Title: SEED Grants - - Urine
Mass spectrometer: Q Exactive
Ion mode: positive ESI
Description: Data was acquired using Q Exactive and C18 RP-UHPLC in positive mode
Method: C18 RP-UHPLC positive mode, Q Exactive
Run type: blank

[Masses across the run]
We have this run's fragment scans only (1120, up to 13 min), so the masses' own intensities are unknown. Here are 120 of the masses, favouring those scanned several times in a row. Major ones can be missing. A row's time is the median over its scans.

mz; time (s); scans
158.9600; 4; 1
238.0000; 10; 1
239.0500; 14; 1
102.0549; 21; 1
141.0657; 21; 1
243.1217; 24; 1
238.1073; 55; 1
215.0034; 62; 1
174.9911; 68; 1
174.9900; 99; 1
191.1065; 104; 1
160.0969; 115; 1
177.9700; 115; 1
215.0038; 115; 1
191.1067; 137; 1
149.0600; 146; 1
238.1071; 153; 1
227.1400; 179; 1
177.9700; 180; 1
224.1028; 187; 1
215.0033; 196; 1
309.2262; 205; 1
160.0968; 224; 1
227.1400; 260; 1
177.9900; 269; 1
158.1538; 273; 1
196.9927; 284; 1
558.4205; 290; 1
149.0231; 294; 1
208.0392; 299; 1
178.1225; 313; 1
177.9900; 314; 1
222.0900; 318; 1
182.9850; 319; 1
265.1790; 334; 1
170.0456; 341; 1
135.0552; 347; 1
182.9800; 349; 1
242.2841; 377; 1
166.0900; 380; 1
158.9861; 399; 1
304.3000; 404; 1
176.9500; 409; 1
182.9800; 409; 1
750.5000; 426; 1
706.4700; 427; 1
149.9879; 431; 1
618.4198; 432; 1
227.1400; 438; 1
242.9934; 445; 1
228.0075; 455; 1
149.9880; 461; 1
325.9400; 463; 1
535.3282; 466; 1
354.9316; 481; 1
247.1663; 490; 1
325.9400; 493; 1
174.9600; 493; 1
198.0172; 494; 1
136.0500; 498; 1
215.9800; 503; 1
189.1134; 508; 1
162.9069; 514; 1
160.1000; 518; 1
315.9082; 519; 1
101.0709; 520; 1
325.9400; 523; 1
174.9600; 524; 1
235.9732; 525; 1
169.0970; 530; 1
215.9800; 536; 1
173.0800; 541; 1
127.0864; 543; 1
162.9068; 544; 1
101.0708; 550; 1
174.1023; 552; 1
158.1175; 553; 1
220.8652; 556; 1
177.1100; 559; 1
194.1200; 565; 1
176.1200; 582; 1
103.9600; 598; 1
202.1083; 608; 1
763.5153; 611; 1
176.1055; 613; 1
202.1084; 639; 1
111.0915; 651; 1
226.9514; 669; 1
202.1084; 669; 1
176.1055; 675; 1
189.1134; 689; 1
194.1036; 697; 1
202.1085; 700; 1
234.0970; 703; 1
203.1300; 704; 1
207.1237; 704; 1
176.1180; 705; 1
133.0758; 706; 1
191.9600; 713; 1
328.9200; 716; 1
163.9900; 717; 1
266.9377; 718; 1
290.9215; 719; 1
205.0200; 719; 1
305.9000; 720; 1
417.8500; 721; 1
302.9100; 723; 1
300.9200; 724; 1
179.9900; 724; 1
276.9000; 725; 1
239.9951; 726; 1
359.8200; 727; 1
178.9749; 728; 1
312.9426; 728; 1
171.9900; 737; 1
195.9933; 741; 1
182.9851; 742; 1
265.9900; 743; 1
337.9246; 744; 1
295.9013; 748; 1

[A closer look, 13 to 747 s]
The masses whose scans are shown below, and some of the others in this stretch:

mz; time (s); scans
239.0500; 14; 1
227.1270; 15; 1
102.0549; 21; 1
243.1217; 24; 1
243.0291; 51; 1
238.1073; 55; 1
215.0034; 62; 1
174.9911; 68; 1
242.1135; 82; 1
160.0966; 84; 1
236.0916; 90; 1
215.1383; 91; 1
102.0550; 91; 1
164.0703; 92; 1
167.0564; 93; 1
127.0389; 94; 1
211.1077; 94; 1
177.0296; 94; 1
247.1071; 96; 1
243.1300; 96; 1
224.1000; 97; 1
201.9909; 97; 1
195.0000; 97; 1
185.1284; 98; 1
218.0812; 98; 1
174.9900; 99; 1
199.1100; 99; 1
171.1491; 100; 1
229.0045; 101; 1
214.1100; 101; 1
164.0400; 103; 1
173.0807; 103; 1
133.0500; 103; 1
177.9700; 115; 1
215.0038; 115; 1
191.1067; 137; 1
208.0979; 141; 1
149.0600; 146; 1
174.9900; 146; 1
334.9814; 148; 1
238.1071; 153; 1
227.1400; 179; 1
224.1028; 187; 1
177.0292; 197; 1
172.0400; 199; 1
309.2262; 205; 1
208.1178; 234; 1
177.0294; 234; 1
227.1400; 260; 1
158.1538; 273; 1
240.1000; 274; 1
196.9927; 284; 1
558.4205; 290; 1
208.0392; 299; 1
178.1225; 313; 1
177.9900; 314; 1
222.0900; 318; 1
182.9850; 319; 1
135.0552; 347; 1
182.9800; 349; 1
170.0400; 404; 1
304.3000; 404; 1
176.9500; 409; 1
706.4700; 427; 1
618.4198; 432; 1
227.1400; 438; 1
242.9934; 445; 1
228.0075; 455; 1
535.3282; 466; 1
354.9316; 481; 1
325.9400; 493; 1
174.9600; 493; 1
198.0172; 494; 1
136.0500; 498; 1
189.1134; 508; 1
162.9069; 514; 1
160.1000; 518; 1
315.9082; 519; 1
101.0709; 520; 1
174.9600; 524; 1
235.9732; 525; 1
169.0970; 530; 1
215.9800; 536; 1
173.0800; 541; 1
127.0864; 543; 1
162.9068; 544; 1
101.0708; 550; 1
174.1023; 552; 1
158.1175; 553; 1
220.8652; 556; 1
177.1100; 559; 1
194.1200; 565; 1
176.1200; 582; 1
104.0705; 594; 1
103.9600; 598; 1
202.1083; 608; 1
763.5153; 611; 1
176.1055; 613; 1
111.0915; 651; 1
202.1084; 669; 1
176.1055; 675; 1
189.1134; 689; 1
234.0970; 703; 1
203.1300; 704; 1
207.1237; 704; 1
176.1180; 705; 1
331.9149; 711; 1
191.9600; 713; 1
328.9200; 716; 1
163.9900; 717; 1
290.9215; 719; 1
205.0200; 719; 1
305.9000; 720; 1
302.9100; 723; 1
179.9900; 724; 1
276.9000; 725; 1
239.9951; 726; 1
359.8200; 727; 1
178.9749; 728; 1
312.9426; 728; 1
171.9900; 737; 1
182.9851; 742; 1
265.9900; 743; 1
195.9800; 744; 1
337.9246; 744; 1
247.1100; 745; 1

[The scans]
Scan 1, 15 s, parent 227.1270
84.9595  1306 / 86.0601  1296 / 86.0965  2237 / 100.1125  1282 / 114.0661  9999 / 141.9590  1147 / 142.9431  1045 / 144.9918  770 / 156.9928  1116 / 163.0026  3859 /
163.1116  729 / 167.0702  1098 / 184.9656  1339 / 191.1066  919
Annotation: Possibly a dimer of the ion at 114.0661. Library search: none. No formula scored well. Small ions: 163.1116 C11H15O+, 114.0661 C4H8N3O+, 86.0965 C5H12N+. Often a marker: 86.0965 (leucine or isoleucine immonium); isomers are possible.

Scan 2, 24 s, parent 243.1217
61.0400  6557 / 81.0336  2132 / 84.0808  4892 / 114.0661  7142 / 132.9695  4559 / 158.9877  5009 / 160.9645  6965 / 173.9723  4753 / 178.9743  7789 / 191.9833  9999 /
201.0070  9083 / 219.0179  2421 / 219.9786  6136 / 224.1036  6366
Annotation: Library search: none. No formula scored well. Small ions: 114.0661 C4H8N3O+, 84.0808 C5H10N+, 81.0336 C5H5O+. Often a marker: 84.0808 (lysine or pipecolate immonium); isomers are possible.

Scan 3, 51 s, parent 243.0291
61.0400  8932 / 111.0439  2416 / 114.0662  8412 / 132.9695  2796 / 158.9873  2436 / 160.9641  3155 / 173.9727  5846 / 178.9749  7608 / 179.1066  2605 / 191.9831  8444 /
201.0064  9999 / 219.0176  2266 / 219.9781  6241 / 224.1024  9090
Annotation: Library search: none. No formula scored well.

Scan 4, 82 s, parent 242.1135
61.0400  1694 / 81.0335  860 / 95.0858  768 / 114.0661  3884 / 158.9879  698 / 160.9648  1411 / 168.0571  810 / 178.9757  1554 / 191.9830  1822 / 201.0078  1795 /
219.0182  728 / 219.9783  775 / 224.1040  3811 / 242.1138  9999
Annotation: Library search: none. No formula scored well. Mass differences fit H2O to 224.1040. Small ions: 114.0661 C4H8N3O+, 95.0858 C7H11+, 81.0335 C5H5O+.

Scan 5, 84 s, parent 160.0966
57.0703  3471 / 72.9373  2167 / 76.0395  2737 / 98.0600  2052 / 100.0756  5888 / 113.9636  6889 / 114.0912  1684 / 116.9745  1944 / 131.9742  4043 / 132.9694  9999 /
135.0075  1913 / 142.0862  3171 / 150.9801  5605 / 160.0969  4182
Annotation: Ion C7H14NO3+, likely [M+H]+ of C7H13NO3; structure open. Some main peaks are unassigned, so the spectrum may be mixed.

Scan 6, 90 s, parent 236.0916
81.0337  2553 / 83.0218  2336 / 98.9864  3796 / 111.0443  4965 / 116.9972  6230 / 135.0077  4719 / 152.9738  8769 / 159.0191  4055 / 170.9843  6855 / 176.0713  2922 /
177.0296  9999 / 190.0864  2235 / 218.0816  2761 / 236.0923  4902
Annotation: Probably not a sample metabolite as such: calcium adduct ion, CaC6H18N3O4+.

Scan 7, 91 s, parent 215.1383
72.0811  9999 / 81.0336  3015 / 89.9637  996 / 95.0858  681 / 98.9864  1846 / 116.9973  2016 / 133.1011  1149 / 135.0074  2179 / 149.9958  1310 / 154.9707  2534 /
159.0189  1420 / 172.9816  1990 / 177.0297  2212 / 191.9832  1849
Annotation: Ion formula C10H19N2O3+; adduct and structure open. A better scan would help confirm this. Some main peaks are unassigned, so the spectrum may be mixed.

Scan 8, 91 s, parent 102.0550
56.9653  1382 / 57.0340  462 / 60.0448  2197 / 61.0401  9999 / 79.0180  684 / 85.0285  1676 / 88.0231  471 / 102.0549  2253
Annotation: Ion C4H8NO2+, likely [M+H]+ of C4H7NO2; structure open. Some main peaks are unassigned, so the spectrum may be mixed.

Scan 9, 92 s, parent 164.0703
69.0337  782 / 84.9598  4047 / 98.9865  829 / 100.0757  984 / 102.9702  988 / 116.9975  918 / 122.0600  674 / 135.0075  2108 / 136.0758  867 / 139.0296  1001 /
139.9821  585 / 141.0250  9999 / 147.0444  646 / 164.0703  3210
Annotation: Ion formula probably C9H10NO2+. A better scan would help confirm this. Some main peaks are unassigned, so the spectrum may be mixed.

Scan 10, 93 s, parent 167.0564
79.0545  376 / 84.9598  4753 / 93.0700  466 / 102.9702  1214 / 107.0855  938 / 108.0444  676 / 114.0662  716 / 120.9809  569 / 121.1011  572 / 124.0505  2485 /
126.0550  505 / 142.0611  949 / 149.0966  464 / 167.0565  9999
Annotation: Ion C6H7N4O2+, likely [M+H]+ of C6H6N4O2; structure open.

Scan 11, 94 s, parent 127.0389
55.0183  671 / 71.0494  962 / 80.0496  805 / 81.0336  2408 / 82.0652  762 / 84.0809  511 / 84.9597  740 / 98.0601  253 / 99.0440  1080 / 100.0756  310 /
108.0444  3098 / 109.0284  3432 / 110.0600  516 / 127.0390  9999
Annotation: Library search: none. No formula scored well. Mass differences fit H2O to 109.0284, CO to 99.0440, CH2O2 to 81.0336. Small ions: 109.0284 C6H5O2+, 99.0440 C5H7O2+, 81.0336 C5H5O+, 71.0494 C4H7O+, 55.0183 C3H3O+.

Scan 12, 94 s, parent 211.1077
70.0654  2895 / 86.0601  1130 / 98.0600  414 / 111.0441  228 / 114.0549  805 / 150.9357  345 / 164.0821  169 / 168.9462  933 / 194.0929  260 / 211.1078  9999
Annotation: Tentatively Cyclic-Pro-hyp, O=C1C2CC(O)CN2C(=O)C2CCCN12 or a related isomer (C10H14N2O3, [M+H]+). Class: Carboxylic acids and derivatives.
Annotated peaks:
- 70.0654 C4H8N+
- 86.0601 C4H8NO+
- 98.0600 C5H8NO+
- 111.0441 C6H7O2+
- 114.0549 C5H8NO2+ (C5H7NO lost)
- 211.1078 C10H15N2O3+ precursor

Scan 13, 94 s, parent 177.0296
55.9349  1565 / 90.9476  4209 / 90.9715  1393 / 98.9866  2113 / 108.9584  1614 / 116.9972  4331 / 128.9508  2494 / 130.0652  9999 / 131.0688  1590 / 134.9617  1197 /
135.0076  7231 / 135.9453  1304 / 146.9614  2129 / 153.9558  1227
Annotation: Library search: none. No formula scored well.

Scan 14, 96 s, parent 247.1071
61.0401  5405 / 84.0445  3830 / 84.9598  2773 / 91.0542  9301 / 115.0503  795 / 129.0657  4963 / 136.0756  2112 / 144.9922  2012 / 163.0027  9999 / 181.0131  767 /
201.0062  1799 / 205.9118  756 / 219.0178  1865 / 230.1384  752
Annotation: Ion formula C13H15N2O3+; adduct and structure open.
Annotated peaks:
- 84.0445 C4H6NO+
- 91.0542 C7H7+
- 115.0503 C4H7N2O2+
- 129.0657 C5H9N2O2+
- 136.0756 C8H10NO+

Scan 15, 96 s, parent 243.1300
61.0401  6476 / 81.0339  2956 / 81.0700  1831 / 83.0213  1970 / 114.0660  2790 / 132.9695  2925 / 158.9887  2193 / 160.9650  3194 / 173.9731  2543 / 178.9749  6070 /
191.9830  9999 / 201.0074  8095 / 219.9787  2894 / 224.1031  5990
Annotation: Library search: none. No formula scored well.

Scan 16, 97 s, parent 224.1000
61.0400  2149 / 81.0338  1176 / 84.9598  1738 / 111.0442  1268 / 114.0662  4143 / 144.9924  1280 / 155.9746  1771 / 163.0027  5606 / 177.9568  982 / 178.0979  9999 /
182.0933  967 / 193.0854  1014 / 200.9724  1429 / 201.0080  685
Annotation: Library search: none. No formula scored well. Small ions: 114.0662 C4H8N3O+, 111.0442 C6H7O2+, 81.0338 C5H5O+.

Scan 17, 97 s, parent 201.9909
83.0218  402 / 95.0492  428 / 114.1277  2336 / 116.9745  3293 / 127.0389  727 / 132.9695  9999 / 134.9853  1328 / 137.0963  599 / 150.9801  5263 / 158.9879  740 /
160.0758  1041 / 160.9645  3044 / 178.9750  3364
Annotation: Likely inorganic or metal-containing ion.

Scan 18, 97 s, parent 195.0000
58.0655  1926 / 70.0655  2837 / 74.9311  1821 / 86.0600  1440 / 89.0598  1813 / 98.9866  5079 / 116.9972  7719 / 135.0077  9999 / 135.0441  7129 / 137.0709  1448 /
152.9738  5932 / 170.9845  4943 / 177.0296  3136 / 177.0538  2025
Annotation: Probably not a sample metabolite as such: calcium adduct ion, CaC4H11O4S+.

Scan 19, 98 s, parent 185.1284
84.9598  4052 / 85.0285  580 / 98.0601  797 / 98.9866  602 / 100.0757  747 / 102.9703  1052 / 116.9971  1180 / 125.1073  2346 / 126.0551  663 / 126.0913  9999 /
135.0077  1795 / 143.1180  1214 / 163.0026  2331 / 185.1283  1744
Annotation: Ion C9H17N2O2+, likely [M+H]+ of C9H16N2O2; structure open.
Ranked candidates for C9H16N2O2 [M+H]+:
- N-[3-(2-oxopyrrolidin-1-yl)propyl]acetamide, CC(=O)NCCCN1CCCC1=O (46%)
- none of these (54%)
Annotated peaks:
- 85.0285 C4H5O2+
- 98.0601 C5H8NO+ (C4H9NO lost)
- 100.0757 C5H10NO+ (C4H7NO lost)
- 125.1073 C7H13N2+ (C2H4O2 lost)
- 126.0551 C6H8NO2+ (C3H9N lost)
- 126.0913 C7H12NO+ (C2H5NO lost)
- 143.1180 C7H15N2O+ (C2H2O lost)
- 185.1283 C9H17N2O2+ precursor

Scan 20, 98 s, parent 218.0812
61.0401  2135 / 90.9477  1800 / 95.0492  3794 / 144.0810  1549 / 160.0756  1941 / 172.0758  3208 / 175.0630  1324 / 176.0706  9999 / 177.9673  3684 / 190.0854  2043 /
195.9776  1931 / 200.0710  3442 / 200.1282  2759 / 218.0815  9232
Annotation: Ion formula probably C12H12NO3+.
Annotated peaks:
- 95.0492 C6H7O+
- 144.0810 C10H10N+ (C2H2O3 lost)
- 160.0756 C10H10NO+ (C2H2O2 lost)
- 172.0758 C11H10NO+ (CH2O2 lost)
- 175.0630 C10H9NO2+•
- 176.0706 C10H10NO2+ (C2H2O lost)
- 190.0854 C11H12NO2+ (CO lost)
- 200.0710 C12H10NO2+ (H2O lost)
- 218.0815 C12H12NO3+ precursor

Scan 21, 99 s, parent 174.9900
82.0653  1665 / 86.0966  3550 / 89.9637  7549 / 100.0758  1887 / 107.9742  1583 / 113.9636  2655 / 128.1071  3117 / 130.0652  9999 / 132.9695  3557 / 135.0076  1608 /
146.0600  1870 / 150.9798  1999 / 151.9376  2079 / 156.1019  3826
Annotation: Likely inorganic or metal-containing ion.

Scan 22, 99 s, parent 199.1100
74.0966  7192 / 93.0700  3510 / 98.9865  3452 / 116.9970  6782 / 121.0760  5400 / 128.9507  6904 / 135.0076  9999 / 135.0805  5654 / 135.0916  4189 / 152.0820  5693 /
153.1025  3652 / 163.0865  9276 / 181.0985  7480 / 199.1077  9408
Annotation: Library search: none. No formula scored well. Mass differences fit H2O to 181.0985. Small ions: 135.0805 C9H11O+, 93.0700 C7H9+, 74.0966 C4H12N+.

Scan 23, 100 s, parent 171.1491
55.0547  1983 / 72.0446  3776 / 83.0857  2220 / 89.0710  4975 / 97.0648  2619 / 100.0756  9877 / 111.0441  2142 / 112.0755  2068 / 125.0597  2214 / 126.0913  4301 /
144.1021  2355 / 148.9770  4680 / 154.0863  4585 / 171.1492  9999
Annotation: Ion C9H19N2O+, likely [M+H]+ of C9H18N2O; structure open. A better scan would help confirm this.
Annotated peaks:
- 55.0547 C4H7+
- 72.0446 C3H6NO+ (C6H13N lost)
- 83.0857 C6H11+ (C3H8N2O lost)
- 89.0710 C3H9N2O+ (C6H10 lost)
- 97.0648 C6H9O+ (C3H10N2 lost)
- 100.0756 C5H10NO+ (C4H9N lost)
- 112.0755 C6H10NO+ (C3H9N lost)
- 126.0913 C7H12NO+ (C2H7N lost)
- 171.1492 C9H19N2O+ precursor

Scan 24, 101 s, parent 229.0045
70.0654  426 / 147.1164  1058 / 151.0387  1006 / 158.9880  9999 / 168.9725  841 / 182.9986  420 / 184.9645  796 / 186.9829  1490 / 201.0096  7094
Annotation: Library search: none. No formula scored well. Mass differences fit CO to 201.0096.

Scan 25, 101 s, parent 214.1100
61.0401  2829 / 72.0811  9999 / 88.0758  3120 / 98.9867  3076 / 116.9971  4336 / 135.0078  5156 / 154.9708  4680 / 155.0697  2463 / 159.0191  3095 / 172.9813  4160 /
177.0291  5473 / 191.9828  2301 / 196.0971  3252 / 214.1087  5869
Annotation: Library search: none. No formula scored well. Small ions: 72.0811 C4H10N+.

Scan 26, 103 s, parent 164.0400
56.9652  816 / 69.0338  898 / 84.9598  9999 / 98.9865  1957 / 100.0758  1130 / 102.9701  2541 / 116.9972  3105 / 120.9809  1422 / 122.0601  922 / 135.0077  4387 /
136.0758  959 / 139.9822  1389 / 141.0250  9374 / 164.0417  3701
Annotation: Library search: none. No formula scored well.

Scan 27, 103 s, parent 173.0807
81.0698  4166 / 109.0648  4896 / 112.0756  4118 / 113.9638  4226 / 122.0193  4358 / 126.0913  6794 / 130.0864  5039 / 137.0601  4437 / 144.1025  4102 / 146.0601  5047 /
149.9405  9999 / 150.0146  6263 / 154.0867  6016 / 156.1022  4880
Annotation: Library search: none. No formula scored well. Mass differences fit 2 H2O to 137.0601, CH2O2 + H2O to 109.0648. Small ions: 112.0756 C6H10NO+, 109.0648 C7H9O+, 81.0698 C6H9+.

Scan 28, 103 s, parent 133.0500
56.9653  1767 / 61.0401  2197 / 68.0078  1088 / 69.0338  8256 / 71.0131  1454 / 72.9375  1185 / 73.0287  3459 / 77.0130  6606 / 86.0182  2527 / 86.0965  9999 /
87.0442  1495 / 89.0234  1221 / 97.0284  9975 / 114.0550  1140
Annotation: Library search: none. No formula scored well. Mass differences fit 2 H2O to 97.0284, CH2O2 to 87.0442, C2H4O2 to 73.0287, CH2O2 + H2O to 69.0338. Small ions: 89.0234 C3H5O3+, 87.0442 C4H7O2+, 73.0287 C3H5O2+, 71.0131 C3H3O2+, 69.0338 C4H5O+.

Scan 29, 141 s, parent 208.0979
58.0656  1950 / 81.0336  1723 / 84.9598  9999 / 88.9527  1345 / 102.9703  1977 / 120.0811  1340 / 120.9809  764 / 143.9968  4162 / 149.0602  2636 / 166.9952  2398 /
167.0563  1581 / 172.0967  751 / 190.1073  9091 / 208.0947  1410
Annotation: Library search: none. No formula scored well. Small ions: 120.0811 C8H10N+, 81.0336 C5H5O+, 58.0656 C3H8N+.

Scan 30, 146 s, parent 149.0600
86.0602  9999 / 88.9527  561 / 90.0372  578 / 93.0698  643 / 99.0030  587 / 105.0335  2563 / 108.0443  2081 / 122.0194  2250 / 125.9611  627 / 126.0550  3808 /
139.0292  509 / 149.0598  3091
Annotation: Ion formula C9H9O2+; adduct and structure open. A better scan would help confirm this. Some main peaks are unassigned, so the spectrum may be mixed.

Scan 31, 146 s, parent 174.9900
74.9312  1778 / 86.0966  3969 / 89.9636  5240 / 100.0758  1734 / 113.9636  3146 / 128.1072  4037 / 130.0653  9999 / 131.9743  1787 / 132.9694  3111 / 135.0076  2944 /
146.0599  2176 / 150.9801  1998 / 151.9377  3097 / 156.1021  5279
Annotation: Likely inorganic or metal-containing ion.

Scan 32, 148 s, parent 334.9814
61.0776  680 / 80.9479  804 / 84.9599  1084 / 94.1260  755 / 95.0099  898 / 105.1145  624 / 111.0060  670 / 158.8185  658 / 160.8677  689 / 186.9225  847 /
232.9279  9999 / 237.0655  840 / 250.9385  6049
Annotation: Likely inorganic or metal-containing ion.

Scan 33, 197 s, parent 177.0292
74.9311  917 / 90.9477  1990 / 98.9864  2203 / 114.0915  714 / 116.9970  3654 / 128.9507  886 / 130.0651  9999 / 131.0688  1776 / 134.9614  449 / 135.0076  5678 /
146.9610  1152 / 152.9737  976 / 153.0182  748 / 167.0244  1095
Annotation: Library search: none. No formula scored well.

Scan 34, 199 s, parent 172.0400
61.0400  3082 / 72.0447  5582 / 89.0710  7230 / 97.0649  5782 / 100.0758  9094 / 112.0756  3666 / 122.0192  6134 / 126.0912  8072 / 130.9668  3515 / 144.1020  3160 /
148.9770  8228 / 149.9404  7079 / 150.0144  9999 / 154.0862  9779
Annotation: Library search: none. No formula scored well. Small ions: 97.0649 C6H9O+.

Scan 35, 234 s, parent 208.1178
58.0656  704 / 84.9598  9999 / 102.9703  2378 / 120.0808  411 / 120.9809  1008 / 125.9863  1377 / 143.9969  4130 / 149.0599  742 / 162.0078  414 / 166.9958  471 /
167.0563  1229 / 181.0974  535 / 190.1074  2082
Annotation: Ion formula probably C8H18NO5+. Another ion of the same compound would help confirm this. Some main peaks are unassigned, so the spectrum may be mixed.

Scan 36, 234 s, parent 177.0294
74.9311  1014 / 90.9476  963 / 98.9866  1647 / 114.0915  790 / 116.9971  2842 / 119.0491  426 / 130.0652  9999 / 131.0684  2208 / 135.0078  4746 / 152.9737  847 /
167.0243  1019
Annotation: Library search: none. No formula scored well.

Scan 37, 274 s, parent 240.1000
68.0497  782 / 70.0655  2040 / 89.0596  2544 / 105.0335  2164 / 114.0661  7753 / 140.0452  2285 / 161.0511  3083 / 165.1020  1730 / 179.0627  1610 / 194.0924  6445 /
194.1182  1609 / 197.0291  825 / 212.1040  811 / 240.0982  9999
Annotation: Ion C10H14N3O4+, likely [M+H]+ of C10H13N3O4; structure open. Class: Carboxylic acids and derivatives.
Annotated peaks:
- 68.0497 C4H6N+
- 70.0655 C4H8N+
- 89.0596 C4H9O2+
- 105.0335 C7H5O+
- 114.0661 C4H8N3O+
- 140.0452 C5H6N3O2+
- 165.1020 C9H13N2O+ (CHNO3 lost)
- 194.0924 C9H12N3O2+ (CH2O2 lost)
- 240.0982 C10H14N3O4+ precursor

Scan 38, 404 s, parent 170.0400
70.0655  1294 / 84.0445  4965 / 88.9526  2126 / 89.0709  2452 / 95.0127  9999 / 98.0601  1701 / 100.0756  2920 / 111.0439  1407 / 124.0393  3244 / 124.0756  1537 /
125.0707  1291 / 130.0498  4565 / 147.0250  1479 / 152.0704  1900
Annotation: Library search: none. No formula scored well. Small ions: 111.0439 C6H7O2+, 95.0127 C5H3O2+, 84.0445 C4H6NO+, 70.0655 C4H8N+. Often a marker: 84.0445 (glutamate or glutamine fragment); isomers are possible.

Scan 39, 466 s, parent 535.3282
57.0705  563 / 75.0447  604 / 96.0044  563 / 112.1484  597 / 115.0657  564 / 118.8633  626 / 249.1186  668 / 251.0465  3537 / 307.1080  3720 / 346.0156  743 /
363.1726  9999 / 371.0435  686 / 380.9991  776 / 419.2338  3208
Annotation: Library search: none. No formula scored well. Small ions: 75.0447 C3H7O2+, 57.0705 C4H9+.

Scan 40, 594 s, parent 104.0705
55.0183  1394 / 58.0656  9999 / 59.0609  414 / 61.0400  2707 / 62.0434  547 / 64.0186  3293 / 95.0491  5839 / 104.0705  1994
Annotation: Ion C4H10NO2+, likely [M+H]+ of C4H9NO2; structure open.

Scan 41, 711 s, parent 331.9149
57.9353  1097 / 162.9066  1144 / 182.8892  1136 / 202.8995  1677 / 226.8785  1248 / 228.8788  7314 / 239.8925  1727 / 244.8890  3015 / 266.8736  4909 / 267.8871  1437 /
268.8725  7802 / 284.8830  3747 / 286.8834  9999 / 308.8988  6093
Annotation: Likely inorganic or metal-containing ion.

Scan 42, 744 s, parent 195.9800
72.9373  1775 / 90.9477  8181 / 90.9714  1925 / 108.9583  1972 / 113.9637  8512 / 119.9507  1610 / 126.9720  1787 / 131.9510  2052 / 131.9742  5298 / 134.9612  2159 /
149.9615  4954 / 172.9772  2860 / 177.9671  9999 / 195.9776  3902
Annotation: Likely inorganic or metal-containing ion.

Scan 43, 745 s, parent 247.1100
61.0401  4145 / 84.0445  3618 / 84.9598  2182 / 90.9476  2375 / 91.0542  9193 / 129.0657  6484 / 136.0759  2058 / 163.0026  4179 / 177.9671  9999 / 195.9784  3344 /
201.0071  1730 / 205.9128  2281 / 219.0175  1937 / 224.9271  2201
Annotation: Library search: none. No formula scored well. Small ions: 129.0657 C5H9N2O2+, 91.0542 C7H7+, 84.0445 C4H6NO+. Often a marker: 91.0542 (benzyl or tropylium), 84.0445 (glutamate or glutamine fragment); isomers are possible.

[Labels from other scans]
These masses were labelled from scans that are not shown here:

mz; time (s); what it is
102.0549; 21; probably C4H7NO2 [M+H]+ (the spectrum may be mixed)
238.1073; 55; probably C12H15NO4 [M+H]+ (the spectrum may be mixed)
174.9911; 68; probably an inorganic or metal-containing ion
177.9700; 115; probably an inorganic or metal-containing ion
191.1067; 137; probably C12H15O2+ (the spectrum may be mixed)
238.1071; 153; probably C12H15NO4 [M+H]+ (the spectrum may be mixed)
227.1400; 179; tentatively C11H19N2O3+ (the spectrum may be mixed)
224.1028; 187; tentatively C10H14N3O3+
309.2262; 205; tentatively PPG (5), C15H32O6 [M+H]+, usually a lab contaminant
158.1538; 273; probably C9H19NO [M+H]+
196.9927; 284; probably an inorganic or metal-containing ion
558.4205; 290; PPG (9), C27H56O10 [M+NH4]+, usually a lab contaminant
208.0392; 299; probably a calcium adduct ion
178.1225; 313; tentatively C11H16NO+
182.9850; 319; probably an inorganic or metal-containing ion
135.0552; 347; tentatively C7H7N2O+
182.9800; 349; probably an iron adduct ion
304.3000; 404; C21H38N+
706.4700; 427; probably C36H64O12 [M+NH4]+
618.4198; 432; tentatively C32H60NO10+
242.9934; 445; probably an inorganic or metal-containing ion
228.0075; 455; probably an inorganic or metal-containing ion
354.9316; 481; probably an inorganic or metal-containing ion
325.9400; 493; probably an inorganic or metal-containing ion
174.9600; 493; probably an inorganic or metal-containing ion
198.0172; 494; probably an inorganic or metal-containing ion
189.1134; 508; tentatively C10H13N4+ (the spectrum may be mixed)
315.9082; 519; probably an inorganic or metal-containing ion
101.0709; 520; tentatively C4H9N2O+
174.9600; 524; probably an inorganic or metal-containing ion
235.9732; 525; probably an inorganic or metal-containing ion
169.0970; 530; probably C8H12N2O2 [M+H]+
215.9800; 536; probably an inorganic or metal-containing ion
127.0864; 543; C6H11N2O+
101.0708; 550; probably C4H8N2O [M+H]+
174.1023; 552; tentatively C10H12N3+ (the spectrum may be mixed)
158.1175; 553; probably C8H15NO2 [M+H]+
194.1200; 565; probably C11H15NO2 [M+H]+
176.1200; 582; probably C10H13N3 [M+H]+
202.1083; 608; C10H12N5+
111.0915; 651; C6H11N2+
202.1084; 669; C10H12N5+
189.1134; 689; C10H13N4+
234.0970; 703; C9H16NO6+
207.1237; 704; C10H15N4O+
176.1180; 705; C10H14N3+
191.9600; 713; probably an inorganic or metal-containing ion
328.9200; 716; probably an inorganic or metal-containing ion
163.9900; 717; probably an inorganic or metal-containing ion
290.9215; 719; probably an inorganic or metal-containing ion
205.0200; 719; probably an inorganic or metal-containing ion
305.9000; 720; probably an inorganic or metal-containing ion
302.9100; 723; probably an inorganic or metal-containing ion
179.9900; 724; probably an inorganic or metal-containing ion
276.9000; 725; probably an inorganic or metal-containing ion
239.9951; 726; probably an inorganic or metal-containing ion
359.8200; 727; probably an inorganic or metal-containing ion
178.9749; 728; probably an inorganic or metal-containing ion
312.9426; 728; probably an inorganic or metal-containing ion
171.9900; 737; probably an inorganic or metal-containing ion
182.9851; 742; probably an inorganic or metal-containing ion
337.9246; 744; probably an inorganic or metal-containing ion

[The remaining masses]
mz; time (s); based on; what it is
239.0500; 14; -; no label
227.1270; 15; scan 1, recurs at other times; no label (perhaps background, or a peak's tail)
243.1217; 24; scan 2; no label
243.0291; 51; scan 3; no label
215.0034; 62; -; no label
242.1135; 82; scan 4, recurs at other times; no label (perhaps background, or a peak's tail)
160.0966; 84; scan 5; probably C7H13NO3 [M+H]+ (the spectrum may be mixed)
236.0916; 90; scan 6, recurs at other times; probably a calcium adduct ion (perhaps background, or a peak's tail)
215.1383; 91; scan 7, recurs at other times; probably C10H19N2O3+ (the spectrum may be mixed) (perhaps background, or a peak's tail)
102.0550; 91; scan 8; probably C4H7NO2 [M+H]+ (the spectrum may be mixed)
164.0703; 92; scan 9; tentatively C9H10NO2+ (the spectrum may be mixed)
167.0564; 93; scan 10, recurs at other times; probably C6H6N4O2 [M+H]+ (perhaps background, or a peak's tail)
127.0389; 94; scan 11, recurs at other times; no label (perhaps background, or a peak's tail)
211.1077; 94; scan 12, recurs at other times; tentatively Cyclic-Pro-hyp or an isomer, C10H14N2O3 [M+H]+ (perhaps background, or a peak's tail)
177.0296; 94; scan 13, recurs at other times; no label (perhaps background, or a peak's tail)
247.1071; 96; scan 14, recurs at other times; C13H15N2O3+ (perhaps background, or a peak's tail)
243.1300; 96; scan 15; no label
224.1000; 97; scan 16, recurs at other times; no label (perhaps background, or a peak's tail)
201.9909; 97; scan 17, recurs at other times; probably an inorganic or metal-containing ion (perhaps background, or a peak's tail)
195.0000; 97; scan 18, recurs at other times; probably a calcium adduct ion (perhaps background, or a peak's tail)
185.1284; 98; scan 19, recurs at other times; probably C9H16N2O2 [M+H]+ (perhaps background, or a peak's tail)
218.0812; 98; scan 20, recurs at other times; tentatively C12H12NO3+ (perhaps background, or a peak's tail)
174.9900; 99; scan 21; probably an inorganic or metal-containing ion
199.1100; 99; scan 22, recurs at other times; no label (perhaps background, or a peak's tail)
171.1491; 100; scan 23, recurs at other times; probably C9H18N2O [M+H]+ (perhaps background, or a peak's tail)
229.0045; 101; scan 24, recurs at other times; no label (perhaps background, or a peak's tail)
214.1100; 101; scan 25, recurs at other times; no label (perhaps background, or a peak's tail)
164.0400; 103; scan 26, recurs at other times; no label (perhaps background, or a peak's tail)
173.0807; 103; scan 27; no label
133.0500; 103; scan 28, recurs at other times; no label (perhaps background, or a peak's tail)
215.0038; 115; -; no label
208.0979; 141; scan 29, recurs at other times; no label (perhaps background, or a peak's tail)
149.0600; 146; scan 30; probably C9H9O2+ (the spectrum may be mixed)
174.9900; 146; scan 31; probably an inorganic or metal-containing ion
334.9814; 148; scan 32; probably an inorganic or metal-containing ion
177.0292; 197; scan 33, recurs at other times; no label (perhaps background, or a peak's tail)
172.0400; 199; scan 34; no label
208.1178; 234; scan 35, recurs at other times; tentatively C8H18NO5+ (the spectrum may be mixed) (perhaps background, or a peak's tail)
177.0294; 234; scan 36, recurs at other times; no label (perhaps background, or a peak's tail)
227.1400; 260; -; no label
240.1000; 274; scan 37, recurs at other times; probably C10H13N3O4 [M+H]+ (perhaps background, or a peak's tail)
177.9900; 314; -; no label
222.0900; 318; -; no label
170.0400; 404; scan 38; no label
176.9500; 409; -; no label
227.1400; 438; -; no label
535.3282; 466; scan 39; no label
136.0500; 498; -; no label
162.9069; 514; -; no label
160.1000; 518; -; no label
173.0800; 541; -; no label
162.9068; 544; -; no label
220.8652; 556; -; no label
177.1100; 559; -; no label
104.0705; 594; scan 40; probably C4H9NO2 [M+H]+
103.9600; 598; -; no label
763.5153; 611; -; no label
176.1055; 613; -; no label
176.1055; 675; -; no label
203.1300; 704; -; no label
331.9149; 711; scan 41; probably an inorganic or metal-containing ion
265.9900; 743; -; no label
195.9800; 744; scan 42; probably an inorganic or metal-containing ion
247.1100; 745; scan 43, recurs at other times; no label (perhaps background, or a peak's tail)